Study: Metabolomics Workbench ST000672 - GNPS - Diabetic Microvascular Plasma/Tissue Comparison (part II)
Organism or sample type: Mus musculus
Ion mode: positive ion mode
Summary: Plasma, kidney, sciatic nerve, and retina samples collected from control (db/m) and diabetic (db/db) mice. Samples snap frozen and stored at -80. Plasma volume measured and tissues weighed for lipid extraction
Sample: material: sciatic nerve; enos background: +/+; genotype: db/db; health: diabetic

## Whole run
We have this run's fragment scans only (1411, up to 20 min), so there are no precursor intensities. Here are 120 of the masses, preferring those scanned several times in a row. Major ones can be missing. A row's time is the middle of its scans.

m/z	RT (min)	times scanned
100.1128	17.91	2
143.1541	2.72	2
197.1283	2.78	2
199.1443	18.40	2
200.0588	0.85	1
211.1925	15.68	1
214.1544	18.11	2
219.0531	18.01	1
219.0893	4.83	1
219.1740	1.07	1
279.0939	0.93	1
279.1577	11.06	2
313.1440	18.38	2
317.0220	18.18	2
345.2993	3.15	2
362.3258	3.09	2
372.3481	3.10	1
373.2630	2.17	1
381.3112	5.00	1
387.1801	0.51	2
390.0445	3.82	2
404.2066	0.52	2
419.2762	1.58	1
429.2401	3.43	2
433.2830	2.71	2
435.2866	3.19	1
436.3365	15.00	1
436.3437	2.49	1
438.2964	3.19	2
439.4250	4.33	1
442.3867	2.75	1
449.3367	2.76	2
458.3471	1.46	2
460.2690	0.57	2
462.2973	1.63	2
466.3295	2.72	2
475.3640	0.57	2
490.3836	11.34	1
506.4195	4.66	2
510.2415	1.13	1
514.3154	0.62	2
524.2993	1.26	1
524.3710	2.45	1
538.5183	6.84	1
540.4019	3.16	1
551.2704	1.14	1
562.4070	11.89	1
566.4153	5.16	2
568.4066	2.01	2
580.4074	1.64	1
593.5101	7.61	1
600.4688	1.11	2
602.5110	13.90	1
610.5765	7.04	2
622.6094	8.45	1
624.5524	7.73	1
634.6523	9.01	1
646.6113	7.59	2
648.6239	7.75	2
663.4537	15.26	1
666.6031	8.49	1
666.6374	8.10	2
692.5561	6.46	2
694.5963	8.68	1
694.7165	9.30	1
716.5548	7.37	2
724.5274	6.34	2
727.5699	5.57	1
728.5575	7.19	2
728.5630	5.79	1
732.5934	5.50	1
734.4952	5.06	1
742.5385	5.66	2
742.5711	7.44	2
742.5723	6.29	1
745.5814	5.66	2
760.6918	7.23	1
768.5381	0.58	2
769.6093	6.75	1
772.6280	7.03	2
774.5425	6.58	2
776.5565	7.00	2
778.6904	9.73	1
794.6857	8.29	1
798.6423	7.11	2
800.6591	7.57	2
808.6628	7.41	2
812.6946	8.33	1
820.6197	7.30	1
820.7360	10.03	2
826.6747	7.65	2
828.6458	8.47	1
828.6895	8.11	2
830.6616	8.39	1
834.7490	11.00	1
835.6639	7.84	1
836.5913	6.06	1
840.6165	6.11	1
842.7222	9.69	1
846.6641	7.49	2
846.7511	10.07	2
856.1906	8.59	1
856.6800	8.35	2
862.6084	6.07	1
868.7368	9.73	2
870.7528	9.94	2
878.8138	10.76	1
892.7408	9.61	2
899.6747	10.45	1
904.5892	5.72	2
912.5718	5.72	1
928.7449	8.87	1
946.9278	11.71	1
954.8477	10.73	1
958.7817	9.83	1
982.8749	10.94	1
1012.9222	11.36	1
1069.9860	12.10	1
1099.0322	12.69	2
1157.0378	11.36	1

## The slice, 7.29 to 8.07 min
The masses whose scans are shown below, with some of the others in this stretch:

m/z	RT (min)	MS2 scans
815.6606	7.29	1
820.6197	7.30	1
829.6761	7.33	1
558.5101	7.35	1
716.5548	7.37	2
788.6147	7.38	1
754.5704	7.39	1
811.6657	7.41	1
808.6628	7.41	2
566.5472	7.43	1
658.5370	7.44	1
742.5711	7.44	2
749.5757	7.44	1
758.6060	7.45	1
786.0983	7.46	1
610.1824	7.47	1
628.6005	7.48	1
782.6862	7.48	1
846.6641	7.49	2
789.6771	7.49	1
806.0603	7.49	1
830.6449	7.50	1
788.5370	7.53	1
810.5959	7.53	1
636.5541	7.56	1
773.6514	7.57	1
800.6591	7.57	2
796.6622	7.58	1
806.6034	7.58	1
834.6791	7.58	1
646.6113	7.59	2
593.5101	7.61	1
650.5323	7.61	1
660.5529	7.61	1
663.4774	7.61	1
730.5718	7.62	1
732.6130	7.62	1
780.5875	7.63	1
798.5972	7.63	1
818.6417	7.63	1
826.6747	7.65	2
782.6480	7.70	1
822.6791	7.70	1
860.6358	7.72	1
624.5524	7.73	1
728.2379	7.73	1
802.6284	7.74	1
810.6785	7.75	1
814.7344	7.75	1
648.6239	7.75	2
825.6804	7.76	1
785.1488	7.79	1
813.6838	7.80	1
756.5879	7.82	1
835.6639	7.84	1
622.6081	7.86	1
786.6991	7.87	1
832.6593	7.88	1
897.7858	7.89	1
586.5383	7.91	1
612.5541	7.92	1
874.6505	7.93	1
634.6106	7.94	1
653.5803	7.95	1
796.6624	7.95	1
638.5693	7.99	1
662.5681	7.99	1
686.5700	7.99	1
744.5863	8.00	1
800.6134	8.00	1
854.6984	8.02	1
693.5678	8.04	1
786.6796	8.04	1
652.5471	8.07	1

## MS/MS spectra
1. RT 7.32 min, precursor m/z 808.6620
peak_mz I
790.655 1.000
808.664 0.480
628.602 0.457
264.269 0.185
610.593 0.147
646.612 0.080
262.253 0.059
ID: Ion C48H90NO8+, likely [M+H]+ of C48H89NO8; structure open. Estimated probability 0.99. Likely class: Sphingolipids.
Peak assignments:
- 262.253: C18H32N+
- 264.269: C18H34N+
- 610.593: C42H76NO+
- 628.602: C42H78NO2+
- 646.612: C42H80NO3+
- 790.655: C48H88NO7+ loss of H2O
- 808.664: precursor

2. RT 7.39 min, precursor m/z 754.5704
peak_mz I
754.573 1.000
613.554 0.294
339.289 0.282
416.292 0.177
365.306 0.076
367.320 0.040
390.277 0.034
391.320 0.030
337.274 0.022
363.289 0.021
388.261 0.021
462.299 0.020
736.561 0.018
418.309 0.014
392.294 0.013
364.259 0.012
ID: Lipid PE O-38:4 (C43H80NO7P, [M+H]+); chains and positions are not fixed. Estimated probability 0.99.
Peak assignments:
- 337.274: C21H37O3+
- 339.289: C21H39O3+
- 363.289: C23H39O3+
- 365.306: C23H41O3+
- 367.320: C23H43O3+
- 388.261: C20H39NO4P+
- 390.277: C20H41NO4P+
- 391.320: C25H43O3+
- 416.292: C22H43NO4P+
- 418.309: C22H45NO4P+
- 462.299: C23H45NO6P+
- 613.554: C41H73O3+
- 754.573: precursor

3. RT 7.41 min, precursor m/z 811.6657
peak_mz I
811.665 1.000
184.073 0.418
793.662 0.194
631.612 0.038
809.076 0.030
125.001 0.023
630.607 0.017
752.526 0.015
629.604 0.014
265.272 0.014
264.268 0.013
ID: Lipid: SM 42:3;O2 (C47H91N2O6P, [M+H]+).
Peak assignments:
- 125.001: C2H6O4P+
- 184.073: C5H15NO4P+
- 631.612: C41H79N2O2+
- 793.662: C47H90N2O5P+ loss of H2O
- 811.665: precursor

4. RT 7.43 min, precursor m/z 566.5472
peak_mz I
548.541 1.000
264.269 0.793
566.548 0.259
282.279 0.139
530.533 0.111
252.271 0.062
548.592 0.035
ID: Cer 18:1;O2/18:0, C36H71NO3, [M+H]+; ceramide by its class-specific fragments.
Peak assignments:
- 252.271: C17H34N+
- 264.269: C18H34N+
- 282.279: C18H36NO+
- 530.533: C36H68NO+ loss of 2 H2O
- 548.541: C36H70NO2+ loss of H2O
- 566.548: precursor

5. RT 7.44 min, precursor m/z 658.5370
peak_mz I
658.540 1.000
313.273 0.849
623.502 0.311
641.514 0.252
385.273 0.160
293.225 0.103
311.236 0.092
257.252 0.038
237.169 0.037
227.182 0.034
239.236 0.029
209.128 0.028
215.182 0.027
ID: [M+NH4]+ of DG 16:0_22:6, C41H68O5 (rule-based lipid annotation).
Peak assignments:
- 311.236: C22H31O+
- 313.273: C19H37O3+
- 385.273: C25H37O3+
- 623.502: C41H67O4+ loss of H2O + NH3
- 641.514: C41H69O5+ loss of NH3
- 658.540: precursor

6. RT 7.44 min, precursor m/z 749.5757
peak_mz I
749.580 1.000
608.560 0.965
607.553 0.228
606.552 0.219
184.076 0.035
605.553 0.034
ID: Losses from the precursor: C2H8NO4P to 608.560. Candidate ion formulas, none certain: C40H82N2O8P+ 0.10.

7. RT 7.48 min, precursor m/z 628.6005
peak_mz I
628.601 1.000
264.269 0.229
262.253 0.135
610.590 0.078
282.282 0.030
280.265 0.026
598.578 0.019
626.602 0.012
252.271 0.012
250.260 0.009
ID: The ion is C42H78NO2+. Estimated probability 0.99.
Peak assignments:
- 252.271: C17H34N+
- 262.253: C18H32N+
- 264.269: C18H34N+
- 280.265: C18H34NO+
- 628.601: precursor

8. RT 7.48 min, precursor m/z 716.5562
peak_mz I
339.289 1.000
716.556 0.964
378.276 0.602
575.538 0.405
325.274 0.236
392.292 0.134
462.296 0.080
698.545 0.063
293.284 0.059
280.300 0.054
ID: Ion C40H79NO7P+, likely [M+H]+ of C40H78NO7P; structure open. Estimated probability 1.00. Likely class: Glycerophospholipids.
Peak assignments:
- 280.300: C19H38N+
- 293.284: C20H37O+
- 325.274: C20H37O3+
- 339.289: C21H39O3+
- 378.276: C19H41NO4P+
- 392.292: C20H43NO4P+
- 462.296: C23H45NO6P+
- 575.538: C38H71O3+
- 716.556: precursor

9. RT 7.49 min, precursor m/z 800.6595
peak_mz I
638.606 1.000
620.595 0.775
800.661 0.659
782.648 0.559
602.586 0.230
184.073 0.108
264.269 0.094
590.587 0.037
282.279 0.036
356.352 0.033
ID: Tentative composition C46H90NO9+. Estimated probability 0.88.
Peak assignments:
- 264.269: C18H34N+
- 602.586: C40H76NO2+
- 620.595: C40H78NO3+
- 638.606: C40H80NO4+
- 782.648: C46H88NO8+ loss of H2O
- 800.661: precursor

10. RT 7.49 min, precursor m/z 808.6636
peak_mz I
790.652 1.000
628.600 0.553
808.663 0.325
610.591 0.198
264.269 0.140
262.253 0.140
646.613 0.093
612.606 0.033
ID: The ion is C48H90NO8+. Estimated probability 1.00. Likely class: Sphingolipids.
Peak assignments:
- 262.253: C18H32N+
- 264.269: C18H34N+
- 646.613: C42H80NO3+
- 808.663: precursor

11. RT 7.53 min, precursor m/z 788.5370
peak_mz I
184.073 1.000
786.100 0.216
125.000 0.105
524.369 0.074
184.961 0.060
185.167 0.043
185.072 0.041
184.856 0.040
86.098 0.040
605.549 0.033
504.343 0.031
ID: Likely the lipid PS 36:2 (C42H78NO10P, [M+H]+). Estimated probability 0.81.
Peak assignments:
- 125.000: C2H6O4P+
- 184.073: C5H15NO4P+
- 524.369: C26H55NO7P+

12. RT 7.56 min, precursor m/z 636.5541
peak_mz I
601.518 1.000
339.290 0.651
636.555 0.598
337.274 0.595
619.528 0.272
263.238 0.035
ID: [M+NH4]+ of DG 18:1_18:2, C39H70O5 (rule-based lipid annotation).
Peak assignments:
- 337.274: C21H37O3+
- 339.290: C21H39O3+
- 601.518: C39H69O4+ loss of H2O + NH3
- 619.528: C39H71O5+ loss of NH3
- 636.555: precursor

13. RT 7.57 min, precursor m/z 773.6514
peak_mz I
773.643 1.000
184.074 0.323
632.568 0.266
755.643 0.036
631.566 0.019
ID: [M+H]+ of SM 39:1;O2, C44H89N2O6P (rule-based lipid annotation).
Peak assignments:
- 184.074: C5H15NO4P+
- 755.643: C44H88N2O5P+ loss of H2O

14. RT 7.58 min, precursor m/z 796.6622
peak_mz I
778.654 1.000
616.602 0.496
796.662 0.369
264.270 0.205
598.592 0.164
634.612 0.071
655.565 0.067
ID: Ion C47H90NO8+, likely [M+H]+ of C47H89NO8; structure open. Estimated probability 1.00. Likely class: Sphingolipids.
Peak assignments:
- 264.270: C18H34N+
- 598.592: C41H76NO+
- 616.602: C41H78NO2+
- 634.612: C41H80NO3+
- 778.654: C47H88NO7+ loss of H2O
- 796.662: precursor

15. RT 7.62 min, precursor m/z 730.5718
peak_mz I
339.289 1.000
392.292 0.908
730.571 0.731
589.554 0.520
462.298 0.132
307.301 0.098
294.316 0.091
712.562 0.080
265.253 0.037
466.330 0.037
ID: Ion C41H81NO7P+, likely [M+H]+ of C41H80NO7P; structure open. Estimated probability 1.00. Likely class: Glycerophospholipids.
Peak assignments:
- 294.316: C20H40N+
- 307.301: C21H39O+
- 339.289: C21H39O3+
- 392.292: C20H43NO4P+
- 462.298: C23H45NO6P+
- 589.554: C39H73O3+
- 712.562: C41H79NO6P+ loss of H2O
- 730.571: precursor

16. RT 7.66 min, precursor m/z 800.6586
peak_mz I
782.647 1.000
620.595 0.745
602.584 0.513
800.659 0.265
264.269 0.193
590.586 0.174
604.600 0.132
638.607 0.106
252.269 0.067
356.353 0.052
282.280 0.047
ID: Tentative composition C46H90NO9+. This ion alone may not settle the call.

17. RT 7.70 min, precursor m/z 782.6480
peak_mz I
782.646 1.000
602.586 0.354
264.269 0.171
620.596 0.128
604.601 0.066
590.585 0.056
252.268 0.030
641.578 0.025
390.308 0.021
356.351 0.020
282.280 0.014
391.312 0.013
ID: The fragments point to hexosylceramide: HexCer 18:1;O2/22:1, C46H87NO8, [M+H]+.
Peak assignments:
- 252.268: C17H34N+
- 264.269: C18H34N+
- 356.351: C22H46NO2+
- 590.585: C39H76NO2+
- 602.586: C40H76NO2+
- 604.601: C40H78NO2+
- 620.596: C40H78NO3+
- 782.646: precursor

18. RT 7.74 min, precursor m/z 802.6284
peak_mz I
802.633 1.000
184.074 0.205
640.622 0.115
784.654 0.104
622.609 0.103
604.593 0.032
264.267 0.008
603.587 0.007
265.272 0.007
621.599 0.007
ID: PC 37:1, C45H88NO8P, [M+H]+; phosphatidylcholine by its class-specific fragments.
Peak assignments:
- 184.074: C5H15NO4P+
- 640.622: C40H82NO4+
- 802.633: precursor

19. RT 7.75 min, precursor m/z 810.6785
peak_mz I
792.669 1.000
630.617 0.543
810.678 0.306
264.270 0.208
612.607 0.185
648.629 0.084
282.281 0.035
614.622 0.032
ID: Ion C48H92NO8+, likely [M+H]+ of C48H91NO8; structure open. Estimated probability 1.00.
Peak assignments:
- 264.270: C18H34N+
- 612.607: C42H78NO+
- 630.617: C42H80NO2+
- 648.629: C42H82NO3+
- 792.669: C48H90NO7+ loss of H2O
- 810.678: precursor

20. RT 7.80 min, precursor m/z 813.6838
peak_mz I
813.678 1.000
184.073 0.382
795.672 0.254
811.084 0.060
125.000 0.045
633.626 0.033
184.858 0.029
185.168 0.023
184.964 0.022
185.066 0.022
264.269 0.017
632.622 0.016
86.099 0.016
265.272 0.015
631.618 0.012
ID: Level 3: SM 42:2;O2 | C47H93N2O6P | [M+H]+.
Peak assignments:
- 125.000: C2H6O4P+
- 184.073: C5H15NO4P+
- 264.269: C18H34N+
- 795.672: C47H92N2O5P+ loss of H2O
- 813.678: precursor

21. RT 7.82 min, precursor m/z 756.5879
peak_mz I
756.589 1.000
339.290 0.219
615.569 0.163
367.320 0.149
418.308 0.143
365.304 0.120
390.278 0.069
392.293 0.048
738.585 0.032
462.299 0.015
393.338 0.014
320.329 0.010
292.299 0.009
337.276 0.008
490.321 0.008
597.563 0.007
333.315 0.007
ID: Ion C43H83NO7P+, likely [M+H]+ of C43H82NO7P; structure open. Estimated probability 0.99. Likely class: Glycerophospholipids.
Peak assignments:
- 339.290: C21H39O3+
- 365.304: C23H41O3+
- 367.320: C23H43O3+
- 392.293: C20H43NO4P+
- 393.338: C25H45O3+
- 418.308: C22H45NO4P+
- 462.299: C23H45NO6P+
- 615.569: C41H75O3+
- 738.585: C43H81NO6P+ loss of H2O
- 756.589: precursor

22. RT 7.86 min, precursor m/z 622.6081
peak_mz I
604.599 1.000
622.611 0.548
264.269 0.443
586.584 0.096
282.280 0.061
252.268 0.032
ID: Level 3: Cer 18:1;O2/22:0 | C40H79NO3 | [M+H]+.
Peak assignments:
- 264.269: C18H34N+
- 282.280: C18H36NO+
- 622.611: precursor

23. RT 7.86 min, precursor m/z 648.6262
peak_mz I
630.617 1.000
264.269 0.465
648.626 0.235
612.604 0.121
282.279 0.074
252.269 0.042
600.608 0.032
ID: Fragments are those of a ceramide. Mass fits Cer 18:1;O2/24:1, C42H81NO3, as [M+H]+.
Peak assignments:
- 252.269: C17H34N+
- 264.269: C18H34N+
- 282.279: C18H36NO+
- 630.617: C42H80NO2+ loss of H2O
- 648.626: precursor

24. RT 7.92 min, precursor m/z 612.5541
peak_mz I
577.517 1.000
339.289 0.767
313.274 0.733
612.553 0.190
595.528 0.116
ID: The fragments point to diacylglycerol: DG 16:0_18:1, C37H70O5, [M+NH4]+.
Peak assignments:
- 313.274: C19H37O3+
- 339.289: C21H39O3+
- 595.528: C37H71O5+ loss of NH3
- 612.553: precursor

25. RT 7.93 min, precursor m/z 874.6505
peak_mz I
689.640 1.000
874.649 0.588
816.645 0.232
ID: phosphatidylserine; PS 42:1; C48H92NO10P; [M+H]+.
Peak assignments:
- 816.645: C46H91NO8P+ loss of C2H2O2
- 874.649: precursor

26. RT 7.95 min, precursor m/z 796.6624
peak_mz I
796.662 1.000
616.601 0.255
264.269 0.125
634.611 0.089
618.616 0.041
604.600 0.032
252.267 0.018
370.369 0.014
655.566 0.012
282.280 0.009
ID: HexCer 18:1;O2/23:1, C47H89NO8, [M+H]+; hexosylceramide by its class-specific fragments.
Peak assignments:
- 264.269: C18H34N+
- 370.369: C23H48NO2+
- 616.601: C41H78NO2+
- 618.616: C41H80NO2+
- 634.611: C41H80NO3+
- 796.662: precursor

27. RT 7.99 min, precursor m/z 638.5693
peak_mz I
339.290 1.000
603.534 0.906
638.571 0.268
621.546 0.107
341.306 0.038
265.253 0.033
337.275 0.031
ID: Lipid: DG 18:1_18:1 (C39H72O5, [M+NH4]+). Double-bond positions are not determined.
Peak assignments:
- 339.290: C21H39O3+
- 603.534: C39H71O4+ loss of H2O + NH3
- 621.546: C39H73O5+ loss of NH3
- 638.571: precursor

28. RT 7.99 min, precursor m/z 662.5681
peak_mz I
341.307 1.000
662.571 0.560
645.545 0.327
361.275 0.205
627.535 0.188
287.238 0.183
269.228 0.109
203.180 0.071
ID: Fragments are those of a diacylglycerol. Mass fits DG 18:0_20:4, C41H72O5, as [M+NH4]+.
Peak assignments:
- 203.180: C15H23+
- 269.228: C20H29+
- 287.238: C20H31O+
- 341.307: C21H41O3+
- 361.275: C23H37O3+
- 627.535: C41H71O4+ loss of H2O + NH3
- 645.545: C41H73O5+ loss of NH3
- 662.571: precursor

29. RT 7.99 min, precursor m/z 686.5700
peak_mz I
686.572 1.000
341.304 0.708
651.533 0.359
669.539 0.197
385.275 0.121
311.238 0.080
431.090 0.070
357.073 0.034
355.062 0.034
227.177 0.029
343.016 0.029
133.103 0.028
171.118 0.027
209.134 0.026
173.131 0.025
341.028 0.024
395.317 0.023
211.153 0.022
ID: The fragments point to diacylglycerol: DG 18:0_22:6, C43H72O5, [M+NH4]+.
Peak assignments:
- 311.238: C22H31O+
- 341.304: C21H41O3+
- 385.275: C25H37O3+
- 651.533: C43H71O4+ loss of H2O + NH3
- 686.572: precursor

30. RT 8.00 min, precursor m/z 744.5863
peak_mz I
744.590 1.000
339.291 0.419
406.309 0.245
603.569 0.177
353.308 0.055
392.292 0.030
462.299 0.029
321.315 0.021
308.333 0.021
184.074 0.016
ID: Ion C42H83NO7P+, likely [M+H]+ of C42H82NO7P; structure open. Estimated probability 0.99.
Peak assignments:
- 308.333: C21H42N+
- 321.315: C22H41O+
- 339.291: C21H39O3+
- 353.308: C25H39N+•
- 392.292: C20H43NO4P+
- 462.299: C23H45NO6P+
- 603.569: C40H75O3+
- 744.590: precursor

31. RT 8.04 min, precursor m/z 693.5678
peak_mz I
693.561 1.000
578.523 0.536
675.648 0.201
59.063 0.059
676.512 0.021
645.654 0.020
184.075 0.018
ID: Reads as inorganic or metal-containing ion. Estimated probability 0.80.

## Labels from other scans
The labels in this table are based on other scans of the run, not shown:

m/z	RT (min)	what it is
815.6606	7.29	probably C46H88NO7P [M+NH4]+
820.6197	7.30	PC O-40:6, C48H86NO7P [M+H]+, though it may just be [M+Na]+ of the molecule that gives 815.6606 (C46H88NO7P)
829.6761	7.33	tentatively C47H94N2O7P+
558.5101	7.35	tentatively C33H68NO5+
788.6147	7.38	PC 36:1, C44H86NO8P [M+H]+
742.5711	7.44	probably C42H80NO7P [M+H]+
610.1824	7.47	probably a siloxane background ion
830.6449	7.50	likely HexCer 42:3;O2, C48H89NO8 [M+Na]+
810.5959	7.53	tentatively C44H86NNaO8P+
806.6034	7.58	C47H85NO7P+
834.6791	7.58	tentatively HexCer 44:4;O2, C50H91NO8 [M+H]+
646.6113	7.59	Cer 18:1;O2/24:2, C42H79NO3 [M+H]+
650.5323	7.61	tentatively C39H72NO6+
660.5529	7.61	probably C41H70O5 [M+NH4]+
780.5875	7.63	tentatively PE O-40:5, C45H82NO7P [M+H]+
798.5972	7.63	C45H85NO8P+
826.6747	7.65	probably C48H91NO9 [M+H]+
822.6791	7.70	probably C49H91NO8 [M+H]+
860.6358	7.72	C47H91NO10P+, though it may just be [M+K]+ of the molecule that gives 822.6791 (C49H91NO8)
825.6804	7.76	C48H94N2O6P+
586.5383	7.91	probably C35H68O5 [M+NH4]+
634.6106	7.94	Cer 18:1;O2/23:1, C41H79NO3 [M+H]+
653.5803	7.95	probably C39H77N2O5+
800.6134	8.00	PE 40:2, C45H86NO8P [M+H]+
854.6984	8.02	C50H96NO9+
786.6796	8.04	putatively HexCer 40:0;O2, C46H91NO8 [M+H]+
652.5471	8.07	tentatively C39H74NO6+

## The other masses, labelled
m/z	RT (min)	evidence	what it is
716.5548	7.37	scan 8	probably C40H78NO7P [M+H]+
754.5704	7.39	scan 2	PE O-38:4, C43H80NO7P [M+H]+
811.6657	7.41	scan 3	SM 42:3;O2, C47H91N2O6P [M+H]+
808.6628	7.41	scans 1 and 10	probably C48H89NO8 [M+H]+
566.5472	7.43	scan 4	Cer 18:1;O2/18:0, C36H71NO3 [M+H]+
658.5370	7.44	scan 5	DG 16:0_22:6, C41H68O5 [M+NH4]+
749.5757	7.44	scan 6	unlabelled
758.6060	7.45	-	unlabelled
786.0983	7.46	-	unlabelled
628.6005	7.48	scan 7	C42H78NO2+
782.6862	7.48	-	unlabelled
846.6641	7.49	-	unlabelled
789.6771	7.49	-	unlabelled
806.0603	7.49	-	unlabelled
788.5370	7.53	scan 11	likely PS 36:2, C42H78NO10P [M+H]+
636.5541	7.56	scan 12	DG 18:1_18:2, C39H70O5 [M+NH4]+
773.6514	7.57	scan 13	SM 39:1;O2, C44H89N2O6P [M+H]+
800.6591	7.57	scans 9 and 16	tentatively C46H90NO9+
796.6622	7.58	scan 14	probably C47H89NO8 [M+H]+
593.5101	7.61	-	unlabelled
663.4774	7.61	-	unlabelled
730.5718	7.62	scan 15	probably C41H80NO7P [M+H]+
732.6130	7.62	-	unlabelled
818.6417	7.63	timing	probably [M+Na]+ of the molecule that gives 796.6622 (C47H89NO8)
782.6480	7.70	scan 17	HexCer 18:1;O2/22:1, C46H87NO8 [M+H]+
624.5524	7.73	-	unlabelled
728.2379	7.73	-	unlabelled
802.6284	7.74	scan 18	PC 37:1, C45H88NO8P [M+H]+
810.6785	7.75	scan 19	probably C48H91NO8 [M+H]+
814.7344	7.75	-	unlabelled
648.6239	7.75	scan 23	Cer 18:1;O2/24:1, C42H81NO3 [M+H]+
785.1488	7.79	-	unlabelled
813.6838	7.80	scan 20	SM 42:2;O2, C47H93N2O6P [M+H]+
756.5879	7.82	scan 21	probably C43H82NO7P [M+H]+
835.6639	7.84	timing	probably [M+Na]+ of the molecule that gives 813.6838 (SM 42:2;O2)
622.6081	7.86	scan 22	Cer 18:1;O2/22:0, C40H79NO3 [M+H]+
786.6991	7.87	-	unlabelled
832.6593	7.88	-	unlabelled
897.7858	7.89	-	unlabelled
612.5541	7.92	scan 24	DG 16:0_18:1, C37H70O5 [M+NH4]+
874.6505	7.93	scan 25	PS 42:1, C48H92NO10P [M+H]+
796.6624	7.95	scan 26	HexCer 18:1;O2/23:1, C47H89NO8 [M+H]+
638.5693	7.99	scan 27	DG 18:1_18:1, C39H72O5 [M+NH4]+
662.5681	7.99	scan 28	DG 18:0_20:4, C41H72O5 [M+NH4]+
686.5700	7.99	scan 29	DG 18:0_22:6, C43H72O5 [M+NH4]+
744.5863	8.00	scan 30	probably C42H82NO7P [M+H]+
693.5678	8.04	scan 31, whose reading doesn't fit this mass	unlabelled

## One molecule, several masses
- At 7.58 min, 2 masses probably come from one molecule, C47H89NO8: 796.6622 [M+H]+ and 818.6417 [M+Na]+.
- At 7.80 min, 2 masses probably come from one molecule, SM 42:2;O2 (C47H93N2O6P): 813.6838 [M+H]+ and 835.6639 [M+Na]+.